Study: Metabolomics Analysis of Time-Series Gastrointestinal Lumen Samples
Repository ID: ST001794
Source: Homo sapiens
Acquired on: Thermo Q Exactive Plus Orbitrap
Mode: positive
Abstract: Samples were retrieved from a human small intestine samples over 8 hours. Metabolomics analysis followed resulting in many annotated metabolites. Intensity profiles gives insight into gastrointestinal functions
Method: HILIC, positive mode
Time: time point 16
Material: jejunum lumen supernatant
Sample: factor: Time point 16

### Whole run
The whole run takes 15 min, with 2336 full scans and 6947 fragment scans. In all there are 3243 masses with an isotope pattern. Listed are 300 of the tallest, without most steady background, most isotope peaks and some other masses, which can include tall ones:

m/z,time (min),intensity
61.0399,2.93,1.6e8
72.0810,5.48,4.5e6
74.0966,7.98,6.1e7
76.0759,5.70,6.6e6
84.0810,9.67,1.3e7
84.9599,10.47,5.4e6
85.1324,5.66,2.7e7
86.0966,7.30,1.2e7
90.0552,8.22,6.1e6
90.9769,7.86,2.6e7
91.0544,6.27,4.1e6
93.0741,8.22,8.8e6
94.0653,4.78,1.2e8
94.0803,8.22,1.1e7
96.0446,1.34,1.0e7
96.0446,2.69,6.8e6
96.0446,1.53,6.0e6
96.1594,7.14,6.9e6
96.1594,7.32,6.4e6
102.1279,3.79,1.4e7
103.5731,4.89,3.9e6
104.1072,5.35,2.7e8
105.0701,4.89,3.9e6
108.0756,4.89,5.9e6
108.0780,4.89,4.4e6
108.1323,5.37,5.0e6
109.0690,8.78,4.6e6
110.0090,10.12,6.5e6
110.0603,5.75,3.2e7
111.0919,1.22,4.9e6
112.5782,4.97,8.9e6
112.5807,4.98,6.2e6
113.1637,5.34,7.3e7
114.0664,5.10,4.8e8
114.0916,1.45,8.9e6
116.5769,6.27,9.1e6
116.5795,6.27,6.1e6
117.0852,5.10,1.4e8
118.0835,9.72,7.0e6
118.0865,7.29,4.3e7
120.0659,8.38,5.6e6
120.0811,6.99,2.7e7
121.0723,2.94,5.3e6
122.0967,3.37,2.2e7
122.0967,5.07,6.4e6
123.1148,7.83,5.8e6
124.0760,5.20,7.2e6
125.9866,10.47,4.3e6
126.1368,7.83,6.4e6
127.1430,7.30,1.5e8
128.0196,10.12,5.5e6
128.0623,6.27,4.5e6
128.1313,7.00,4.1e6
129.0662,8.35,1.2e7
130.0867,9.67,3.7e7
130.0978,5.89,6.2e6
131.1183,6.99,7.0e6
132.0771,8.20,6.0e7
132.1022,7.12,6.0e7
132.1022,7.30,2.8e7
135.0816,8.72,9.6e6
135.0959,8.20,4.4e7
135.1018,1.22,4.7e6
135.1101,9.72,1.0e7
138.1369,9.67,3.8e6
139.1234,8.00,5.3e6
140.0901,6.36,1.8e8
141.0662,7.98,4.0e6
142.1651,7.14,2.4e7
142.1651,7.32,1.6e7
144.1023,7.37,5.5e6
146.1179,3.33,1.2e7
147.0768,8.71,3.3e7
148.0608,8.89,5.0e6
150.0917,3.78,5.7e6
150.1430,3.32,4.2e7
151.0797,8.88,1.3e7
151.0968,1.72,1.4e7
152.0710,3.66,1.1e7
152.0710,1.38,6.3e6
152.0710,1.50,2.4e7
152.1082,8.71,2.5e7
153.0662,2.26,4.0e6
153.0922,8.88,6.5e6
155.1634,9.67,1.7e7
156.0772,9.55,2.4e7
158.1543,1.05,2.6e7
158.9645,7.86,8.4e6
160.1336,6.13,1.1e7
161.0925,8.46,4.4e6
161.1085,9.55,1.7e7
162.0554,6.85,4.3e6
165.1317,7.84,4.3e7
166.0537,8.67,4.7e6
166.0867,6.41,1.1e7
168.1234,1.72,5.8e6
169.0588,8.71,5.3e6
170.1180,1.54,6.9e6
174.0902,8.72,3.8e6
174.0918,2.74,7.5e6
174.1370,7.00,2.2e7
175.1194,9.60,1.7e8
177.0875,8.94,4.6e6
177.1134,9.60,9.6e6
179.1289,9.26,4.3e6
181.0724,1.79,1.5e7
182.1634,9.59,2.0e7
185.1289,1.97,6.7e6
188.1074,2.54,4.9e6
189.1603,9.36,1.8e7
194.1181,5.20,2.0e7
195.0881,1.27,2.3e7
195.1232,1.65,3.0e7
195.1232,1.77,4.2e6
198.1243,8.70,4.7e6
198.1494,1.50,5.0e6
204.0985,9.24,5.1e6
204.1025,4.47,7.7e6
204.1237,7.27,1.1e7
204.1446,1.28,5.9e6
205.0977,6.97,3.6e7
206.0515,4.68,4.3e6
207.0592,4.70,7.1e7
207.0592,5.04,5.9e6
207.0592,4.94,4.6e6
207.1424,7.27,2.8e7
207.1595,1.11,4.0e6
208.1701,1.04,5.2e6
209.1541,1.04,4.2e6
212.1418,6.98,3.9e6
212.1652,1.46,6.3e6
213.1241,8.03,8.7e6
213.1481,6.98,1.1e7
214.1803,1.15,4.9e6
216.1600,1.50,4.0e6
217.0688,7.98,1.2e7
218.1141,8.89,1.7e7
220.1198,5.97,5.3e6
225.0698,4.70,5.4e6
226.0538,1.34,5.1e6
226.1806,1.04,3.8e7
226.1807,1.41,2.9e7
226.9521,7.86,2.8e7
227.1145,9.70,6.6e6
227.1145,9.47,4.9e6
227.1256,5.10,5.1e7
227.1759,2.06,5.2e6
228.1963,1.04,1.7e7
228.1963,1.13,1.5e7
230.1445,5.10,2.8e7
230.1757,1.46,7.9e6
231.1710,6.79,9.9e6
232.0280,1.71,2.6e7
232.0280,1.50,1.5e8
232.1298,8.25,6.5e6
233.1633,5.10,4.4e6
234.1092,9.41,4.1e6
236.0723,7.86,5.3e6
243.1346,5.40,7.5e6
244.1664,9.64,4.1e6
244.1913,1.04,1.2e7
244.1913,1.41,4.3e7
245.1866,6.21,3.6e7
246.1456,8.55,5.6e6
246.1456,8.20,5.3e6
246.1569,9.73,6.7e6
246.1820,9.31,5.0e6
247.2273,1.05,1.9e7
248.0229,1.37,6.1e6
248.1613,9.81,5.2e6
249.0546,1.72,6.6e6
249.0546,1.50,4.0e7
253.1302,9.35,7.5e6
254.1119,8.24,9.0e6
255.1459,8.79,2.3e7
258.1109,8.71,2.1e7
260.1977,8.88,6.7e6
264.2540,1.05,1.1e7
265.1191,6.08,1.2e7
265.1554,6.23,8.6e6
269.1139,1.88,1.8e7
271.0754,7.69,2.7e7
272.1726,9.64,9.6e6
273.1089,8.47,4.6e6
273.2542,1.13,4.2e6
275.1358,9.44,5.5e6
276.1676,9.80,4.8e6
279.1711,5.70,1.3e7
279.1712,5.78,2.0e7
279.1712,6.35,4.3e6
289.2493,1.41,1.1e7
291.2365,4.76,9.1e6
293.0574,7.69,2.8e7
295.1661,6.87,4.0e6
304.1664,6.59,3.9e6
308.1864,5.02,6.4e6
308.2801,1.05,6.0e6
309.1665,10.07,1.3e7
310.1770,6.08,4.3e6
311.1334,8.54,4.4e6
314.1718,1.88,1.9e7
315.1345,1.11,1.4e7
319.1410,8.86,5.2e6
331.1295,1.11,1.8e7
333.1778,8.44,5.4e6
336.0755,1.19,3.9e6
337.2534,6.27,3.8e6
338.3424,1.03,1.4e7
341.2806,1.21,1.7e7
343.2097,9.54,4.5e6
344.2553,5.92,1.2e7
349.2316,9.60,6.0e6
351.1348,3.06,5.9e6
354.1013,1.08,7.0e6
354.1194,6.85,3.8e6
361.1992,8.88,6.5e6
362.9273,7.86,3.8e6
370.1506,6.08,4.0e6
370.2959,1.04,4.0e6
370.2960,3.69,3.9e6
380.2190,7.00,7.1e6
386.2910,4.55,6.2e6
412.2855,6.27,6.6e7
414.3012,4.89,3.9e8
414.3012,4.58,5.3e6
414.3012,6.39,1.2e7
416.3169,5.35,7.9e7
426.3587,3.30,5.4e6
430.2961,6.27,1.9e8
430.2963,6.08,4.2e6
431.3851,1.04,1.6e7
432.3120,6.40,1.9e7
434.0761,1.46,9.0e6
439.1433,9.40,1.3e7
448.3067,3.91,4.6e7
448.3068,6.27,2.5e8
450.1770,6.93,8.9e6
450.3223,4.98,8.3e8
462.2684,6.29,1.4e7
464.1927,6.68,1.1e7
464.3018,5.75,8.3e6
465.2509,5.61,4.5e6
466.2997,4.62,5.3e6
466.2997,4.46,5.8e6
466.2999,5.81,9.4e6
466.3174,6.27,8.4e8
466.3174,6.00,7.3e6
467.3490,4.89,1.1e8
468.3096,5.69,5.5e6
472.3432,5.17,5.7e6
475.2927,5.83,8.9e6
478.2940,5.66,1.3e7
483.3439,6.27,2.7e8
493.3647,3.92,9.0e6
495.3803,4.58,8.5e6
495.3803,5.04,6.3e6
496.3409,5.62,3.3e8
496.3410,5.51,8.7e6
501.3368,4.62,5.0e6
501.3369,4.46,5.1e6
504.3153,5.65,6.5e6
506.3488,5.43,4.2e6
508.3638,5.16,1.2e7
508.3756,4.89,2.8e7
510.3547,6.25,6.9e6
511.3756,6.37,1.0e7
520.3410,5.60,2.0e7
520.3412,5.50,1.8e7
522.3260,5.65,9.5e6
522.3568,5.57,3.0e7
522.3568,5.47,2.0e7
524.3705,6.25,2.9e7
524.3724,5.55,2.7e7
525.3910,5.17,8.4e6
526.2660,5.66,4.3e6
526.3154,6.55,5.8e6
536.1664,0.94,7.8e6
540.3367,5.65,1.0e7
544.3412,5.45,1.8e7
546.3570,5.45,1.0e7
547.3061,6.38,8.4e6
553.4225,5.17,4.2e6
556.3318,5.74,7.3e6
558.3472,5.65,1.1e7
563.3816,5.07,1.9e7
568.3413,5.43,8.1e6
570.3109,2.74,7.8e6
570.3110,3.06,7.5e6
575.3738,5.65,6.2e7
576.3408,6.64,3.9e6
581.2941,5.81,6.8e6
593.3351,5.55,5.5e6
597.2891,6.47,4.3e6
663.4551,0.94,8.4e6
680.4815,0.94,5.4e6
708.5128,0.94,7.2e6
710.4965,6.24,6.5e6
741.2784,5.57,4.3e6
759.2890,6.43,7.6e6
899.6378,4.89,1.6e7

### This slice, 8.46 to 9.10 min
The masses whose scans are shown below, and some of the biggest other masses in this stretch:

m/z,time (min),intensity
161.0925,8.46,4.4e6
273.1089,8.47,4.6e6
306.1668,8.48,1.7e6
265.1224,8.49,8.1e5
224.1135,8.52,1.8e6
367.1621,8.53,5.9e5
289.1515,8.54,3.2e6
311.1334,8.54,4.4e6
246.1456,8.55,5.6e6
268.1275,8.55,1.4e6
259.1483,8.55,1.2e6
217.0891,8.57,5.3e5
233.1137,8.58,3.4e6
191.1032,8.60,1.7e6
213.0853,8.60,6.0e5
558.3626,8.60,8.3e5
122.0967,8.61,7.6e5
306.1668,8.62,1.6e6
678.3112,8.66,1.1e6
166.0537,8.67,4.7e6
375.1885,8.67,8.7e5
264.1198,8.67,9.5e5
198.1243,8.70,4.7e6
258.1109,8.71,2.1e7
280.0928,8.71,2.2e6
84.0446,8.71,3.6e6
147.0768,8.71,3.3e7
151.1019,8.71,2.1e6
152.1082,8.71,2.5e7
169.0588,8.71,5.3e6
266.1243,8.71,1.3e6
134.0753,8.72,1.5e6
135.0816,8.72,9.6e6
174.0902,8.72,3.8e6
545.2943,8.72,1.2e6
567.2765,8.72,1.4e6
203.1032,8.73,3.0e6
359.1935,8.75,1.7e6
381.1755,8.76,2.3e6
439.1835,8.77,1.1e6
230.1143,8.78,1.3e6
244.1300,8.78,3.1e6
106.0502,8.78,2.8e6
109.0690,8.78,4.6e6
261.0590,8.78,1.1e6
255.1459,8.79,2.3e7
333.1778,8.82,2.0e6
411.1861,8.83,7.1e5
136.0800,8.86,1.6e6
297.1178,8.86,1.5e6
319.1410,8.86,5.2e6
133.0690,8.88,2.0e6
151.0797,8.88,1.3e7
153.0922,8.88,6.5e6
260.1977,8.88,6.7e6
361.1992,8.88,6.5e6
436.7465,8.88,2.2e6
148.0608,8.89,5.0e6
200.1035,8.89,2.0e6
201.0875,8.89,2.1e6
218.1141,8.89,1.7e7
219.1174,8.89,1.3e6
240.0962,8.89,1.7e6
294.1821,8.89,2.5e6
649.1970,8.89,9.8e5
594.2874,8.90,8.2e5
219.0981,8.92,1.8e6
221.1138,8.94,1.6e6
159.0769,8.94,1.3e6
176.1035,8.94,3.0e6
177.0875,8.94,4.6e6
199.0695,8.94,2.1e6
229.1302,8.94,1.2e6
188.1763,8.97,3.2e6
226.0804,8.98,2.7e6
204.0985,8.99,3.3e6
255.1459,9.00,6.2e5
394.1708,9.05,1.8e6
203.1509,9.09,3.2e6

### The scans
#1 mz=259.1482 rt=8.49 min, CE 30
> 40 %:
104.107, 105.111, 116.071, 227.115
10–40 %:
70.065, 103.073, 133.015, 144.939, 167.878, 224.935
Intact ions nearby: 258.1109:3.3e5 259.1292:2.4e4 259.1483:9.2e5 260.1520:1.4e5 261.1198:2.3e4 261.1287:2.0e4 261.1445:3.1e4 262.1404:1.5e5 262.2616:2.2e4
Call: By mass alone: 116.071 C5H10NO2+, 104.107 C5H14NO+, 70.065 C4H8N+.

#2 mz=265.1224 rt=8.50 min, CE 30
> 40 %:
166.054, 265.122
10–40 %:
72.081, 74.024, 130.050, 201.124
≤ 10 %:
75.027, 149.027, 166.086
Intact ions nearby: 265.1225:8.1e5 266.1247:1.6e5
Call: [M+H]+ of C10H20N2O4S; a weak lead is CC(C)C(N)C(=O)NC(CC[S+](C)[O-])C(=O)O or something close to it. Likely class: Carboxylic acids and derivatives.
Peaks:
m/z 72.081 C4H10N+
m/z 74.024 C2H4NO2+
m/z 75.027 C3H7S+
m/z 130.050 C5H8NO3+
m/z 149.027 C5H9O3S+
m/z 166.054 C5H12NO3S+ loss of C5H9NO
m/z 166.086 C9H12NO2+
m/z 201.124 C9H17N2O3+ loss of CH4OS
m/z 265.122 C10H21N2O4S+ precursor

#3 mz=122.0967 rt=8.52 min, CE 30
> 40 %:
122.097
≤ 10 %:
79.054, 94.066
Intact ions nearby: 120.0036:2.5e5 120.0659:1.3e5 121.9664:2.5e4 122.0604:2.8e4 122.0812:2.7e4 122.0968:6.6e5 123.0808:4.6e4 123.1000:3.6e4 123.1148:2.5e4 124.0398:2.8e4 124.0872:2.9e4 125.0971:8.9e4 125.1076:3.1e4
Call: C8H12N+; most likely C8H11N as [M+H]+. No structure assigned. A better scan would help confirm this.
Candidates for C8H11N [M+H]+, with the chance of each:
24% 2,4,6-Trimethylpyridine, Cc1cc(C)nc(C)c1
5% 2,4-Dimethylaniline, Cc1ccc(N)c(C)c1
71% other
Peaks:
m/z 79.054 C6H7+ loss of C2H5N
m/z 94.066 C6H8N+ loss of C2H4
m/z 122.097 C8H12N+ precursor

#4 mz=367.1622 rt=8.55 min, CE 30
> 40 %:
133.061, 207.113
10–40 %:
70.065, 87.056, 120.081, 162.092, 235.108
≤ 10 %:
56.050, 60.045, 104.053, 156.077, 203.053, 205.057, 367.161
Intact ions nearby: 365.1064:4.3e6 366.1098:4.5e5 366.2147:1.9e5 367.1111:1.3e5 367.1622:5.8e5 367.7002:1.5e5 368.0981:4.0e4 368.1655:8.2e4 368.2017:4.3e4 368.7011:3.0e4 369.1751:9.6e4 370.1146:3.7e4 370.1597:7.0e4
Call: [M+H]+ of C16H22N4O6; a weak lead is Ser-Phe-Asn, NC(=O)CC(NC(=O)C(Cc1ccccc1)NC(=O)C(N)CO)C(=O)O or something close to it.
Peaks:
m/z 56.050 C3H6N+
m/z 60.045 C2H6NO+
m/z 70.065 C4H8N+
m/z 87.056 C3H7N2O+
m/z 120.081 C8H10N+
m/z 133.061 C4H9N2O3+
m/z 162.092 C10H12NO+
m/z 205.057 C5H9N4O5+
m/z 207.113 C11H15N2O2+
m/z 235.108 C12H15N2O3+
m/z 367.161 C16H23N4O6+ precursor

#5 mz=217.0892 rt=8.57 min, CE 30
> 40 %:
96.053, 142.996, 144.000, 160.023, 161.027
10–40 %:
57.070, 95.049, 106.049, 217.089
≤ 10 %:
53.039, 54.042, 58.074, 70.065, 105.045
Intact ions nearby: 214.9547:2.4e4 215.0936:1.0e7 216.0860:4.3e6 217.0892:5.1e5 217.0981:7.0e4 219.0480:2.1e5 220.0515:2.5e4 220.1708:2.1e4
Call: Probably not a sample metabolite as such: magnesium adduct ion, MgC4H16N3O4Na+.

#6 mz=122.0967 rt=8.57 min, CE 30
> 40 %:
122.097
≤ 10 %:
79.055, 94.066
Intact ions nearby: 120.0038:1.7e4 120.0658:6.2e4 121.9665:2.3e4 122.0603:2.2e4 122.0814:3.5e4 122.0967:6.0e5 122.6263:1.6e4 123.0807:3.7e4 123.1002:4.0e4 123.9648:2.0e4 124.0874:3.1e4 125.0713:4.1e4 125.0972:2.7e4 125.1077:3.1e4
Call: Composition C8H12N+; not identified further. A better scan would help confirm this.
Peaks:
m/z 79.055 C6H7+ loss of C2H5N
m/z 94.066 C6H8N+ loss of C2H4
m/z 122.097 C8H12N+ precursor

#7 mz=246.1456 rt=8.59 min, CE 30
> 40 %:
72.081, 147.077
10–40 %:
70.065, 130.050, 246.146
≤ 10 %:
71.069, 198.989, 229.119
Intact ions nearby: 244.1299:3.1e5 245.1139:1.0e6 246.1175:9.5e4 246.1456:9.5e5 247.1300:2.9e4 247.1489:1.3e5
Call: [M+H]+ of C10H19N3O4; a weak lead is H-Val-Gln-OH, CC(C)C(N)C(=O)NC(CCC(N)=O)C(=O)O or something close to it.
Peaks:
m/z 70.065 C4H8N+
m/z 72.081 C4H10N+
m/z 130.050 C5H8NO3+
m/z 147.077 C5H11N2O3+ loss of C5H9NO
m/z 229.119 C10H17N2O4+ loss of NH3
m/z 246.146 C10H20N3O4+ precursor

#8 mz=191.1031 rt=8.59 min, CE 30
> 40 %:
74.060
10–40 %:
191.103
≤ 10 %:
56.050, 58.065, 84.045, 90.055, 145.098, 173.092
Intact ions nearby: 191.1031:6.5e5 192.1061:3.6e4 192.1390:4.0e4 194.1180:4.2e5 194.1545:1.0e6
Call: [M+H]+ of C7H14N2O4; a weak lead is H-thr-ala-oh, CC(NC(=O)C(N)C(C)O)C(=O)O or something close to it. Likely class: Carboxylic acids and derivatives.
Peaks:
m/z 56.050 C3H6N+
m/z 74.060 C3H8NO+
m/z 84.045 C4H6NO+
m/z 90.055 C3H8NO2+
m/z 173.092 C7H13N2O3+ loss of H2O
m/z 191.103 C7H15N2O4+ precursor

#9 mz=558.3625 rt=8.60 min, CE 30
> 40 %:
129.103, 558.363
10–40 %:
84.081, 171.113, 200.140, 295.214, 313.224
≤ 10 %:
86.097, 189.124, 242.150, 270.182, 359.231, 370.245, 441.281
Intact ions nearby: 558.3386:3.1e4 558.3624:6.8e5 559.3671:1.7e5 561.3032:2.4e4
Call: Ion formula probably C25H48N7O7+.
Peaks:
m/z 84.081 C5H10N+
m/z 86.097 C5H12N+
m/z 129.103 C6H13N2O+
m/z 171.113 C8H15N2O2+
m/z 189.124 C8H17N2O3+
m/z 200.140 C9H18N3O2+
m/z 242.150 C11H20N3O3+
m/z 270.182 C13H24N3O3+
m/z 295.214 C15H27N4O2+
m/z 313.224 C15H29N4O3+
m/z 558.363 C25H48N7O7+ precursor

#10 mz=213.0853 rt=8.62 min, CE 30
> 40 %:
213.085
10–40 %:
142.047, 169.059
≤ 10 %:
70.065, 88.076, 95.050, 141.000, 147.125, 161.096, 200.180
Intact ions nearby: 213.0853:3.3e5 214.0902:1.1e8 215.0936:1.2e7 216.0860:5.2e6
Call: Appears at about the same time as scan 8, and together they fit one molecule, C7H14N2O4, as [M+H]+ there and [M+Na]+ here. From this scan alone: By mass alone: 88.076 C4H10NO+, 70.065 C4H8N+.

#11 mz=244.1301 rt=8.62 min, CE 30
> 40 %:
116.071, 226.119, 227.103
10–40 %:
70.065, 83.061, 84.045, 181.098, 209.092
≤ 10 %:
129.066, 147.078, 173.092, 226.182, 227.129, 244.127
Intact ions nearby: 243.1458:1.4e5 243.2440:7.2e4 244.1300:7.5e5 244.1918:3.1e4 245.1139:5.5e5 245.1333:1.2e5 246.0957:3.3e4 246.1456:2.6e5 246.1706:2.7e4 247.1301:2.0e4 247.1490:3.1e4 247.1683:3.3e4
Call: [M+H]+ of C10H17N3O4; a weak lead is glutaminylproline, NC(=O)CCC(N)C(=O)N1CCCC1C(=O)O or something close to it.
Peaks:
m/z 70.065 C4H8N+
m/z 83.061 C4H7N2+
m/z 84.045 C4H6NO+
m/z 116.071 C5H10NO2+
m/z 129.066 C5H9N2O2+
m/z 181.098 C9H13N2O2+ loss of CH5NO2
m/z 209.092 C10H13N2O3+ loss of H2O + NH3
m/z 226.119 C10H16N3O3+ loss of H2O
m/z 227.103 C10H15N2O4+ loss of NH3
m/z 244.127 C10H18N3O4+ precursor

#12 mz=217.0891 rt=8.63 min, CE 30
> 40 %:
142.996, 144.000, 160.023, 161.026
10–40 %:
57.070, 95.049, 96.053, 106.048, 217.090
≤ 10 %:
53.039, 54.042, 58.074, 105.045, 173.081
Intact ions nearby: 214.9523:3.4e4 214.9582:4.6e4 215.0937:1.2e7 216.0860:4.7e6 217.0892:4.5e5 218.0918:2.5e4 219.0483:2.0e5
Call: Probably not a sample metabolite as such: magnesium adduct ion, MgC4H16N3O4Na+.

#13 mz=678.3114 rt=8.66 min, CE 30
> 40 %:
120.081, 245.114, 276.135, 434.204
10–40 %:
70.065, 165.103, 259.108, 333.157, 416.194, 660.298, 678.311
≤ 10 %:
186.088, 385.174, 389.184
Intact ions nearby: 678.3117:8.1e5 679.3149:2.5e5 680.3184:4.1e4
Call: Tentative formulas, best first: C37H43F3N5O2S+, score 0.39. By mass alone: 165.103 C9H13N2O+, 120.081 C8H10N+, 70.065 C4H8N+.

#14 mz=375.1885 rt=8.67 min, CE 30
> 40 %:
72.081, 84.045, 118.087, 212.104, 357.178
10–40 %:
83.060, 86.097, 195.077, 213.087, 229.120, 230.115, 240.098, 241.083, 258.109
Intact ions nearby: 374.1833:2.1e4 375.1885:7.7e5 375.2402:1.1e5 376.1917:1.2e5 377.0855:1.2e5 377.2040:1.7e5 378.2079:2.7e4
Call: [M+H]+ of C15H26N4O7; a weak lead is Gln-Glu-Val, CC(C)C(NC(=O)C(CCC(=O)O)NC(=O)C(N)CCC(N)=O)C(=O)O or something close to it.
Candidates for C15H26N4O7 [M+H]+, with the chance of each:
35% Gln-Glu-Val, CC(C)C(NC(=O)C(CCC(=O)O)NC(=O)C(N)CCC(N)=O)C(=O)O
9% Glu-Gln-Val, CC(C)C(NC(=O)C(CCC(N)=O)NC(=O)C(N)CCC(=O)O)C(=O)O
56% other
Peaks:
m/z 72.081 C4H10N+
m/z 83.060 C4H7N2+
m/z 84.045 C4H6NO+
m/z 86.097 C5H12N+
m/z 118.087 C5H12NO2+
m/z 195.077 C9H11N2O3+
m/z 212.104 C9H14N3O3+
m/z 213.087 C9H13N2O4+
m/z 230.115 C9H16N3O4+
m/z 240.098 C10H14N3O4+
m/z 241.083 C10H13N2O5+
m/z 258.109 C10H16N3O5+
m/z 357.178 C15H25N4O6+ loss of H2O

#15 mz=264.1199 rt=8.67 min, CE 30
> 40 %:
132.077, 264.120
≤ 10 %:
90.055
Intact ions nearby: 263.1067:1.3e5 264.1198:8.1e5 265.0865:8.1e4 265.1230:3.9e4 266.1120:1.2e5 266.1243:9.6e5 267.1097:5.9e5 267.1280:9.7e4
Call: Tentatively Creatine riboside, CN(CC(=O)O)C(N)=NC1OC(CO)C(O)C1O (C9H17N3O6, [M+H]+). Likely class: Carboxylic acids and derivatives.
Candidates for C9H17N3O6 [M+H]+, with the chance of each:
70% Creatine riboside, CN(CC(=O)O)C(N)=NC1OC(CO)C(O)C1O
30% other
Peaks:
m/z 90.055 C3H8NO2+
m/z 132.077 C4H10N3O2+
m/z 264.120 C9H18N3O6+ precursor

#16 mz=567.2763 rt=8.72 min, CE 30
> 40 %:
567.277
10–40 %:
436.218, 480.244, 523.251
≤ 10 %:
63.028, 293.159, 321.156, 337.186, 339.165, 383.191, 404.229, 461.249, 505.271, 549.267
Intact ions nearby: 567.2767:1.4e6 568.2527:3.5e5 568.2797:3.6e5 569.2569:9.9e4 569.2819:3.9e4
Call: [M+Na]+ of C23H40N6O9; a weak lead is CC(NC(=O)C(NC(=O)C(N)C(C)O)C(C)C)C(=O)NC(C)C(=O)N1CCCC1C(=O)NC(CO)C(=O)O or something close to it.
Candidates for C23H40N6O9 [M+Na]+, with the chance of each:
10% CC(NC(=O)C(NC(=O)C(N)C(C)O)C(C)C)C(=O)NC(C)C(=O)N1CCCC1C(=O)NC(CO)C(=O)O
90% other
Peaks:
m/z 337.186 C14H26N4NaO4+
m/z 383.191 C15H28N4NaO6+
m/z 436.218 C18H31N5NaO6+
m/z 480.244 C20H35N5NaO7+ loss of C3H5NO2
m/z 523.251 C21H36N6NaO8+ loss of C2H4O
m/z 549.267 C23H38N6NaO8+ loss of H2O
m/z 567.277 C23H40N6NaO9+ precursor

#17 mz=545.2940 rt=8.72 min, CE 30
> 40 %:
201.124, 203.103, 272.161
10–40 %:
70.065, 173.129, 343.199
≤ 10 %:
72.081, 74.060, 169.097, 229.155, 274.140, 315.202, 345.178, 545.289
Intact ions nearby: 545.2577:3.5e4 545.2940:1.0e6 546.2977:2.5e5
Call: Appears at about the same time as scan 16, and together they fit one molecule, C23H40N6O9, as [M+Na]+ there and [M+H]+ here. The ion is then C23H41N6O9+.
Candidates for C23H40N6O9 [M+H]+, with the chance of each:
46% CC(NC(=O)C(NC(=O)C(N)C(C)O)C(C)C)C(=O)NC(C)C(=O)N1CCCC1C(=O)NC(CO)C(=O)O
54% other
Peaks:
m/z 70.065 C4H8N+
m/z 74.060 C3H8NO+
m/z 169.097 C8H13N2O2+
m/z 173.129 C8H17N2O2+
m/z 201.124 C9H17N2O3+
m/z 203.103 C8H15N2O4+
m/z 272.161 C12H22N3O4+
m/z 274.140 C11H20N3O5+
m/z 343.199 C15H27N4O5+
m/z 545.289 C23H41N6O9+ precursor

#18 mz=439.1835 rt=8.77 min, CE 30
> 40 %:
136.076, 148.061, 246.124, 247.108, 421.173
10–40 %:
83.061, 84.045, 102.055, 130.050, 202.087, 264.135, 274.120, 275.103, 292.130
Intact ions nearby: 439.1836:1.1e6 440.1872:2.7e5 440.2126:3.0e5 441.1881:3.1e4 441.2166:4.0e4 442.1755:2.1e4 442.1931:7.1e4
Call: Likely Gln-Tyr-Glu, NC(=O)CCC(N)C(=O)NC(Cc1ccc(O)cc1)C(=O)NC(CCC(=O)O)C(=O)O or a close isomer (C19H26N4O8, [M+H]+).
Peaks:
m/z 83.061 C4H7N2+
m/z 84.045 C4H6NO+
m/z 102.055 C4H8NO2+
m/z 130.050 C5H8NO3+
m/z 136.076 C8H10NO+
m/z 148.061 C5H10NO4+
m/z 202.087 C12H12NO2+
m/z 246.124 C13H16N3O2+
m/z 247.108 C13H15N2O3+
m/z 264.135 C13H18N3O3+
m/z 274.120 C14H16N3O3+
m/z 275.103 C14H15N2O4+
m/z 292.130 C14H18N3O4+
m/z 421.173 C19H25N4O7+ loss of H2O

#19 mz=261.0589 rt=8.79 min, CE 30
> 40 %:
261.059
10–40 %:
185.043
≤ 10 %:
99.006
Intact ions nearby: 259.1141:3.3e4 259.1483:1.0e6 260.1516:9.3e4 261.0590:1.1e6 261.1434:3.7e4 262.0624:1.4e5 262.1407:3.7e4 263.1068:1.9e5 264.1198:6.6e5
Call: Composition C8H14NaO8+; not identified further.
Peaks:
m/z 99.006 C2H4NaO3+
m/z 185.043 C6H10NaO5+ loss of C2H4O3
m/z 261.059 C8H14NaO8+ precursor

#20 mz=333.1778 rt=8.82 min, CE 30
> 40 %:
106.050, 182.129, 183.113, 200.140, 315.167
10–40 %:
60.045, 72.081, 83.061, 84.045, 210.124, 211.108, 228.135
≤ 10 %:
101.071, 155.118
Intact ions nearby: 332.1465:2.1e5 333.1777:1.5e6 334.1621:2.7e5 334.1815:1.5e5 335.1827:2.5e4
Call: [M+H]+ of C13H24N4O6; a weak lead is Gln-Val-Ser, CC(C)C(NC(=O)C(N)CCC(N)=O)C(=O)NC(CO)C(=O)O or something close to it.
Peaks:
m/z 60.045 C2H6NO+
m/z 72.081 C4H10N+
m/z 83.061 C4H7N2+
m/z 84.045 C4H6NO+
m/z 101.071 C4H9N2O+
m/z 106.050 C3H8NO3+
m/z 155.118 C8H15N2O+
m/z 182.129 C9H16N3O+
m/z 183.113 C9H15N2O2+
m/z 200.140 C9H18N3O2+
m/z 210.124 C10H16N3O2+
m/z 211.108 C10H15N2O3+
m/z 228.135 C10H18N3O3+
m/z 315.167 C13H23N4O5+ loss of H2O

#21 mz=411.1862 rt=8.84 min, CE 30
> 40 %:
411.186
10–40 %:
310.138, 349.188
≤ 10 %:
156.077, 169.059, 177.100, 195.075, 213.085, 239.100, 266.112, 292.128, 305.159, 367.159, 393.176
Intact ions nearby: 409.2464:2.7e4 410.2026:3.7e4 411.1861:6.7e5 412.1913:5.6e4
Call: Ion formula probably C16H28N4NaO7+.
Peaks:
m/z 156.077 C6H10N3O2+
m/z 169.059 C5H10N2NaO3+
m/z 177.100 C8H14N2NaO+
m/z 195.075 C7H12N2NaO3+
m/z 213.085 C7H14N2NaO4+
m/z 266.112 C10H17N3NaO4+
m/z 292.128 C12H19N3NaO4+
m/z 305.159 C13H22N4NaO3+
m/z 310.138 C12H21N3NaO5+
m/z 367.159 C14H24N4NaO6+ loss of C2H4O
m/z 393.176 C16H26N4NaO6+ loss of H2O
m/z 411.186 C16H28N4NaO7+ precursor

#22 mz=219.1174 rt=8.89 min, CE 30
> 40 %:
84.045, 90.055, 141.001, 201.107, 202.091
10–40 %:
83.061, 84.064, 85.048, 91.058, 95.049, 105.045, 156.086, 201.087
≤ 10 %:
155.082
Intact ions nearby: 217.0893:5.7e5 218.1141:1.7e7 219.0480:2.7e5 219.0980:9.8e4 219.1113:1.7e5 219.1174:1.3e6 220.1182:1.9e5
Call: Composition C8H16N3O4+; not identified further. The selected precursor is its M+1 isotope peak.

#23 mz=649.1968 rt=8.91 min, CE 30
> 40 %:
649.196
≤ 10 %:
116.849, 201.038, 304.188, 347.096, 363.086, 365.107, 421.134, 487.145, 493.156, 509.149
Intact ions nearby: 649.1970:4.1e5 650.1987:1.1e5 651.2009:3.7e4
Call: [M+Na]+ of C25H38O18; a weak lead is COc1cc(OC2OC(COC3OC(COC4OC(CO)C(O)C(O)C4O)C(O)C(O)C3O)C(O)C(O)C2O)ccc1O or something close to it.
Peaks:
m/z 201.038 C6H10NaO6+
m/z 347.096 C12H20NaO10+
m/z 365.107 C12H22NaO11+
m/z 421.134 C17H25O12+
m/z 487.145 C19H28NaO13+
m/z 493.156 C20H29O14+
m/z 509.149 C18H30NaO15+
m/z 649.196 C25H38NaO18+ precursor

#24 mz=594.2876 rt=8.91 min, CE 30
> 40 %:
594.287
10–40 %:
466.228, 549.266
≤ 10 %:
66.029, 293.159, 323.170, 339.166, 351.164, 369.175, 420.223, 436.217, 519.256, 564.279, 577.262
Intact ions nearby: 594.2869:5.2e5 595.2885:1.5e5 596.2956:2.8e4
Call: Neutral losses: NH3 to 577.262, CH3NO to 549.266, C2H5NO2 to 519.256.

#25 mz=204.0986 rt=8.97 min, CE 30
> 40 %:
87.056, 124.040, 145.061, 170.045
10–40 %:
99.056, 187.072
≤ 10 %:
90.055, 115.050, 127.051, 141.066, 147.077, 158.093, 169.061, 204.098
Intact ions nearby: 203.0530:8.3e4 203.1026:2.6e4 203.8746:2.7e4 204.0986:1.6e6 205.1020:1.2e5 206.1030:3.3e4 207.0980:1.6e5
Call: [M+H]+ of C7H13N3O4; a weak lead is Asn-Ala, CC(NC(=O)C(N)CC(N)=O)C(=O)O or something close to it. Likely class: Carboxylic acids and derivatives.
Peaks:
m/z 87.056 C3H7N2O+
m/z 90.055 C3H8NO2+
m/z 99.056 C4H7N2O+
m/z 115.050 C4H7N2O2+ loss of C3H7NO2
m/z 124.040 C6H6NO2+
m/z 127.051 C5H7N2O2+ loss of C2H7NO2
m/z 141.066 C6H9N2O2+ loss of CH5NO2
m/z 145.061 C5H9N2O3+ loss of C2H5NO
m/z 158.093 C6H12N3O2+ loss of CH2O2
m/z 169.061 C7H9N2O3+ loss of H2O + NH3
m/z 187.072 C7H11N2O4+ loss of NH3
m/z 204.098 C7H14N3O4+ precursor

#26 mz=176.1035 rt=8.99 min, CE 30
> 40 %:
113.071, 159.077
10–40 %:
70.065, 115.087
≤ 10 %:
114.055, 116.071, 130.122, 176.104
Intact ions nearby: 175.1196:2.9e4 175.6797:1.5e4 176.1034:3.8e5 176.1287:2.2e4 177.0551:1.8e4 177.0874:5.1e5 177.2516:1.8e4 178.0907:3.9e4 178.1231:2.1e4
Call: [M+H]+, C6H13N3O3, NC(=O)NCCCC(N)C(=O)O, Citrulline [level 2].
Peaks:
m/z 70.065 C4H8N+
m/z 113.071 C5H9N2O+ loss of CH5NO2
m/z 114.055 C5H8NO2+ loss of CH6N2O
m/z 115.087 C5H11N2O+ loss of CH3NO2
m/z 116.071 C5H10NO2+ from *CCCC(N)C(=O)O
m/z 159.077 C6H11N2O3+ loss of NH3
m/z 176.104 C6H14N3O3+ precursor

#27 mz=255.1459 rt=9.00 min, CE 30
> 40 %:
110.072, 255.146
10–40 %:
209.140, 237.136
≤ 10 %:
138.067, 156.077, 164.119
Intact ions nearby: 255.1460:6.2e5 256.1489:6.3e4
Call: Tentative: histidyl-dl-valine (C11H18N4O3, [M+H]+), CC(C)C(NC(=O)C(N)Cc1c[nH]cn1)C(=O)O, or a close isomer.
Peaks:
m/z 110.072 C5H8N3+
m/z 138.067 C6H8N3O+
m/z 156.077 C6H10N3O2+ loss of C5H9NO
m/z 164.119 C9H14N3+ loss of C2H5NO3
m/z 209.140 C10H17N4O+ loss of CH2O2
m/z 237.136 C11H17N4O2+ loss of H2O
m/z 255.146 C11H19N4O3+ precursor

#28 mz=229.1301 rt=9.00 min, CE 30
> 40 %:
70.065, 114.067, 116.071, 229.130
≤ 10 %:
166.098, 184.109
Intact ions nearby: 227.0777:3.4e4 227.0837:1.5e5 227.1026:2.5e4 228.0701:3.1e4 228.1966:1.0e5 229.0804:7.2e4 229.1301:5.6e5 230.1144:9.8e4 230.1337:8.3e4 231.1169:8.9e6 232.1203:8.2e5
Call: C9H16N4O3, seen as [M+H]+. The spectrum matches N(delta)-(5-Methyl-4-oxo-2-imidazolin-2-yl)ornithine, CC1N=C(NCCCC(N)C(=O)O)NC1=O (MSI level 2). Ambiguous: Cc1[nH]c(NCCCC(N)C(=O)O)nc1O fits too.
Peaks:
m/z 70.065 C4H8N+
m/z 114.067 C4H8N3O+
m/z 116.071 C5H10NO2+
m/z 166.098 C8H12N3O+ loss of CH5NO2
m/z 184.109 C8H14N3O2+ loss of CH3NO
m/z 229.130 C9H17N4O3+ precursor

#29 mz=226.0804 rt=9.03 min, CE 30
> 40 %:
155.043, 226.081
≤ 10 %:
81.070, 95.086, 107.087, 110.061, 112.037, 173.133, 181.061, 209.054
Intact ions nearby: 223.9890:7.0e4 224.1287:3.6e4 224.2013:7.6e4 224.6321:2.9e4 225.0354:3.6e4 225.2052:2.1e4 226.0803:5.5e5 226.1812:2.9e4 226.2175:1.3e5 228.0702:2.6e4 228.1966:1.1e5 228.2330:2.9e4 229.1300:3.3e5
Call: Elutes with scan 25, and the two masses fit one molecule, C7H13N3O4, as [M+H]+ there and [M+Na]+ here. That would make the ion C7H13N3NaO4+.
Candidates for C7H13N3O4 [M+Na]+, with the chance of each:
26% ala-asn, CC(N)C(=O)NC(CC(N)=O)C(=O)O
7% Asn-Ala, CC(NC(=O)C(N)CC(N)=O)C(=O)O
67% other
Peaks:
m/z 112.037 C3H7NNaO2+
m/z 155.043 C4H8N2NaO3+ loss of C3H5NO
m/z 209.054 C7H10N2NaO4+ loss of NH3
m/z 226.081 C7H13N3NaO4+ precursor

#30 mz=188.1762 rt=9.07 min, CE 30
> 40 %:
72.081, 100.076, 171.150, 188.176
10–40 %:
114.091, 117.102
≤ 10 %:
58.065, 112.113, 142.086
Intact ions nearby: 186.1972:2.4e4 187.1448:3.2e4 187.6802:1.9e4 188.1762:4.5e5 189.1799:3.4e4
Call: N1-Acetylspermidine, C9H21N3O, [M+H]+, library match (level 2). SMILES CC(=O)NCCCNCCCCN.
Peaks:
m/z 58.065 C3H8N+
m/z 72.081 C4H10N+ from *CCCCN
m/z 100.076 C5H10NO+ from *CCCNC(C)=O
m/z 112.113 C7H14N+ loss of C2H8N2O
m/z 114.091 C6H12NO+ loss of C3H10N2
m/z 117.102 C5H13N2O+ from *NCCCNC(C)=O
m/z 171.150 C9H19N2O+ loss of NH3
m/z 188.176 C9H22N3O+ precursor

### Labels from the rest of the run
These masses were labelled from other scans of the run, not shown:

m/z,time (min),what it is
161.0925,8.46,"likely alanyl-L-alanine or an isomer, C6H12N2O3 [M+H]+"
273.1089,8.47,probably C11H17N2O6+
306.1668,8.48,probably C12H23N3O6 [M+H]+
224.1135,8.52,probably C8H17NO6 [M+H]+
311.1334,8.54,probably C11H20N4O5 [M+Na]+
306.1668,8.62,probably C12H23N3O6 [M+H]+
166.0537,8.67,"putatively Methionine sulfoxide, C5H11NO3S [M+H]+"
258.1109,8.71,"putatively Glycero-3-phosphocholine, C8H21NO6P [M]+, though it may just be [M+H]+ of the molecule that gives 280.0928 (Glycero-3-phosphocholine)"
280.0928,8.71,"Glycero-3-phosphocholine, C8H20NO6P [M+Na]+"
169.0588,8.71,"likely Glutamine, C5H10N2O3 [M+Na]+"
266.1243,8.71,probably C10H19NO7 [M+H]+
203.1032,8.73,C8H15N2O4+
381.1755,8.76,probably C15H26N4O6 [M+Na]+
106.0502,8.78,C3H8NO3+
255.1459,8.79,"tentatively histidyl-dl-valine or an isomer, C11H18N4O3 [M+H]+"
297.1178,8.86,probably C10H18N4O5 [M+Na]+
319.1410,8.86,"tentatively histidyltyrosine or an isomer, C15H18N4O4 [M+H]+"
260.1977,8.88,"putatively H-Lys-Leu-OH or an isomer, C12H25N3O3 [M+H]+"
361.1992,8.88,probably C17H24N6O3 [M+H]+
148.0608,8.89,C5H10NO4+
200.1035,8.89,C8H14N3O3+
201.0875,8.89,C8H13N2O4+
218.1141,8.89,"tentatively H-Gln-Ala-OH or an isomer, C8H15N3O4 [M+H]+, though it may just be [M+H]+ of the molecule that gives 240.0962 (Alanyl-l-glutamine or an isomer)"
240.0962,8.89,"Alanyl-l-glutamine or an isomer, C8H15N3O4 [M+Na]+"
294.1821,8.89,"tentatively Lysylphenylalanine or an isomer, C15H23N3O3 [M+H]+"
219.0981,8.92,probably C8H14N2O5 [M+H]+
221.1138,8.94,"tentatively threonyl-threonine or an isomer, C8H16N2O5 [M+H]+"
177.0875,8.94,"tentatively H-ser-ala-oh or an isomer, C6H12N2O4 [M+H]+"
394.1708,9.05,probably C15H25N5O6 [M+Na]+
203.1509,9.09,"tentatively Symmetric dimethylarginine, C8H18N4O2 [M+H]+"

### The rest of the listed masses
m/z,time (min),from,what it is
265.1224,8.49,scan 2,"tentatively CC(C)C(N)C(=O)NC(CC[S+](C)[O-])C(=O)O or an isomer, C10H20N2O4S [M+H]+"
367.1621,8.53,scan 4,"tentatively Ser-Phe-Asn or an isomer, C16H22N4O6 [M+H]+"
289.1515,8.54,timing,probably [M+H]+ of the molecule that gives 311.1334 (C11H20N4O5)
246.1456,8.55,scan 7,"tentatively H-Val-Gln-OH or an isomer, C10H19N3O4 [M+H]+"
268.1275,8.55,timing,probably [M+Na]+ of the molecule that gives 246.1456 (tentatively H-Val-Gln-OH or an isomer)
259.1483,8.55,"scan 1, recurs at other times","not assigned (perhaps background, or a peak's tail)"
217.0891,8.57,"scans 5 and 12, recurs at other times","probably a magnesium adduct ion (perhaps background, or a peak's tail)"
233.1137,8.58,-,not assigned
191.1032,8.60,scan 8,"tentatively H-thr-ala-oh or an isomer, C7H14N2O4 [M+H]+"
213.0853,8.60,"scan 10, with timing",probably [M+Na]+ of the molecule that gives 191.1032 (tentatively H-thr-ala-oh or an isomer)
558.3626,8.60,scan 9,tentatively C25H48N7O7+
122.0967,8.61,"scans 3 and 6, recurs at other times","probably C8H11N [M+H]+ (perhaps background, or a peak's tail)"
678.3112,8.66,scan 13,not assigned
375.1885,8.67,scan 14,"tentatively Gln-Glu-Val or an isomer, C15H26N4O7 [M+H]+"
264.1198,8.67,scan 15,"tentatively Creatine riboside, C9H17N3O6 [M+H]+"
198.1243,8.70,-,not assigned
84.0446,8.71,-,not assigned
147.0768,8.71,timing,probably [M+H]+ of the molecule that gives 169.0588 (likely Glutamine)
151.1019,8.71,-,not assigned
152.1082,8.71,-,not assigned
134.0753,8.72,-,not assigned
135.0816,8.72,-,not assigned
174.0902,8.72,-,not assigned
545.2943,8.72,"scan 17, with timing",probably [M+H]+ of the molecule that gives 567.2765 (C23H40N6O9)
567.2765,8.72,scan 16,"tentatively CC(NC(=O)C(NC(=O)C(N)C(C)O)C(C)C)C(=O)NC(C)C(=O)N1CCCC1C(=O)NC(CO)C(=O)O or an isomer, C23H40N6O9 [M+Na]+"
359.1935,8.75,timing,probably [M+H]+ of the molecule that gives 381.1755 (C15H26N4O6)
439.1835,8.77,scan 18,"likely Gln-Tyr-Glu or an isomer, C19H26N4O8 [M+H]+"
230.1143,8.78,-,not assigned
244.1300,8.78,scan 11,"tentatively glutaminylproline or an isomer, C10H17N3O4 [M+H]+"
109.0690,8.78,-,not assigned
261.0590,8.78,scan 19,C8H14NaO8+
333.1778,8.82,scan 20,"tentatively Gln-Val-Ser or an isomer, C13H24N4O6 [M+H]+"
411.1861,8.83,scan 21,tentatively C16H28N4NaO7+
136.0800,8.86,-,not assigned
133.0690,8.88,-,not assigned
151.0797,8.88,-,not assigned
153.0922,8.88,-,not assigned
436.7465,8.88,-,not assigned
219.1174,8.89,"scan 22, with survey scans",probably an isotope peak of 218.1141
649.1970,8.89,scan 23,"tentatively COc1cc(OC2OC(COC3OC(COC4OC(CO)C(O)C(O)C4O)C(O)C(O)C3O)C(O)C(O)C2O)ccc1O or an isomer, C25H38O18 [M+Na]+"
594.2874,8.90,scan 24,not assigned
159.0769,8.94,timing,probably [M+H-NH3]+ of the molecule that gives 176.1035 (putatively Citrulline)
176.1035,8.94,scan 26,"putatively Citrulline, C6H13N3O3 [M+H]+"
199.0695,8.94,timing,probably [M+Na]+ of the molecule that gives 177.0875 (tentatively H-ser-ala-oh or an isomer)
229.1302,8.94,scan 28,"putatively N(delta)-(5-Methyl-4-oxo-2-imidazolin-2-yl)ornithine or an isomer, C9H16N4O3 [M+H]+"
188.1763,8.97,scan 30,"putatively N1-Acetylspermidine, C9H21N3O [M+H]+"
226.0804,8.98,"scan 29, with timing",probably [M+Na]+ of the molecule that gives 204.0985 (tentatively Asn-Ala or an isomer)
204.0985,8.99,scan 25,"tentatively Asn-Ala or an isomer, C7H13N3O4 [M+H]+"
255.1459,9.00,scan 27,"tentatively histidyl-dl-valine or an isomer, C11H18N4O3 [M+H]+"

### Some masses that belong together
- At 8.54 min, 2 masses probably come from one molecule, C11H20N4O5: 311.1334 [M+Na]+ and 289.1515 [M+H]+.
- At 8.55 min, 2 masses probably come from one molecule, tentatively H-Val-Gln-OH or an isomer (C10H19N3O4): 246.1456 [M+H]+ and 268.1275 [M+Na]+.
- At 8.60 min, 2 masses probably come from one molecule, tentatively H-thr-ala-oh or an isomer (C7H14N2O4): 191.1032 [M+H]+ and 213.0853 [M+Na]+.
- At 8.71 min, 2 masses probably come from one molecule, likely Glutamine (C5H10N2O3): 169.0588 [M+Na]+ and 147.0768 [M+H]+.
- At 8.72 min, 2 masses probably come from one molecule, tentatively CC(NC(=O)C(NC(=O)C(N)C(C)O)C(C)C)C(=O)NC(C)C(=O)N1CCCC1C(=O)NC(CO)C(=O)O or an isomer (C23H40N6O9): 567.2765 [M+Na]+ and 545.2943 [M+H]+.
- At 8.76 min, 2 masses probably come from one molecule, C15H26N4O6: 381.1755 [M+Na]+ and 359.1935 [M+H]+.
- At 8.94 min, 2 masses probably come from one molecule, putatively Citrulline (C6H13N3O3): 176.1035 [M+H]+ and 159.0769 [M+H-NH3]+.
- At 8.94 min, 2 masses probably come from one molecule, tentatively H-ser-ala-oh or an isomer (C6H12N2O4): 177.0875 [M+H]+ and 199.0695 [M+Na]+.
- At 8.99 min, 2 masses probably come from one molecule, tentatively Asn-Ala or an isomer (C7H13N3O4): 204.0985 [M+H]+ and 226.0804 [M+Na]+.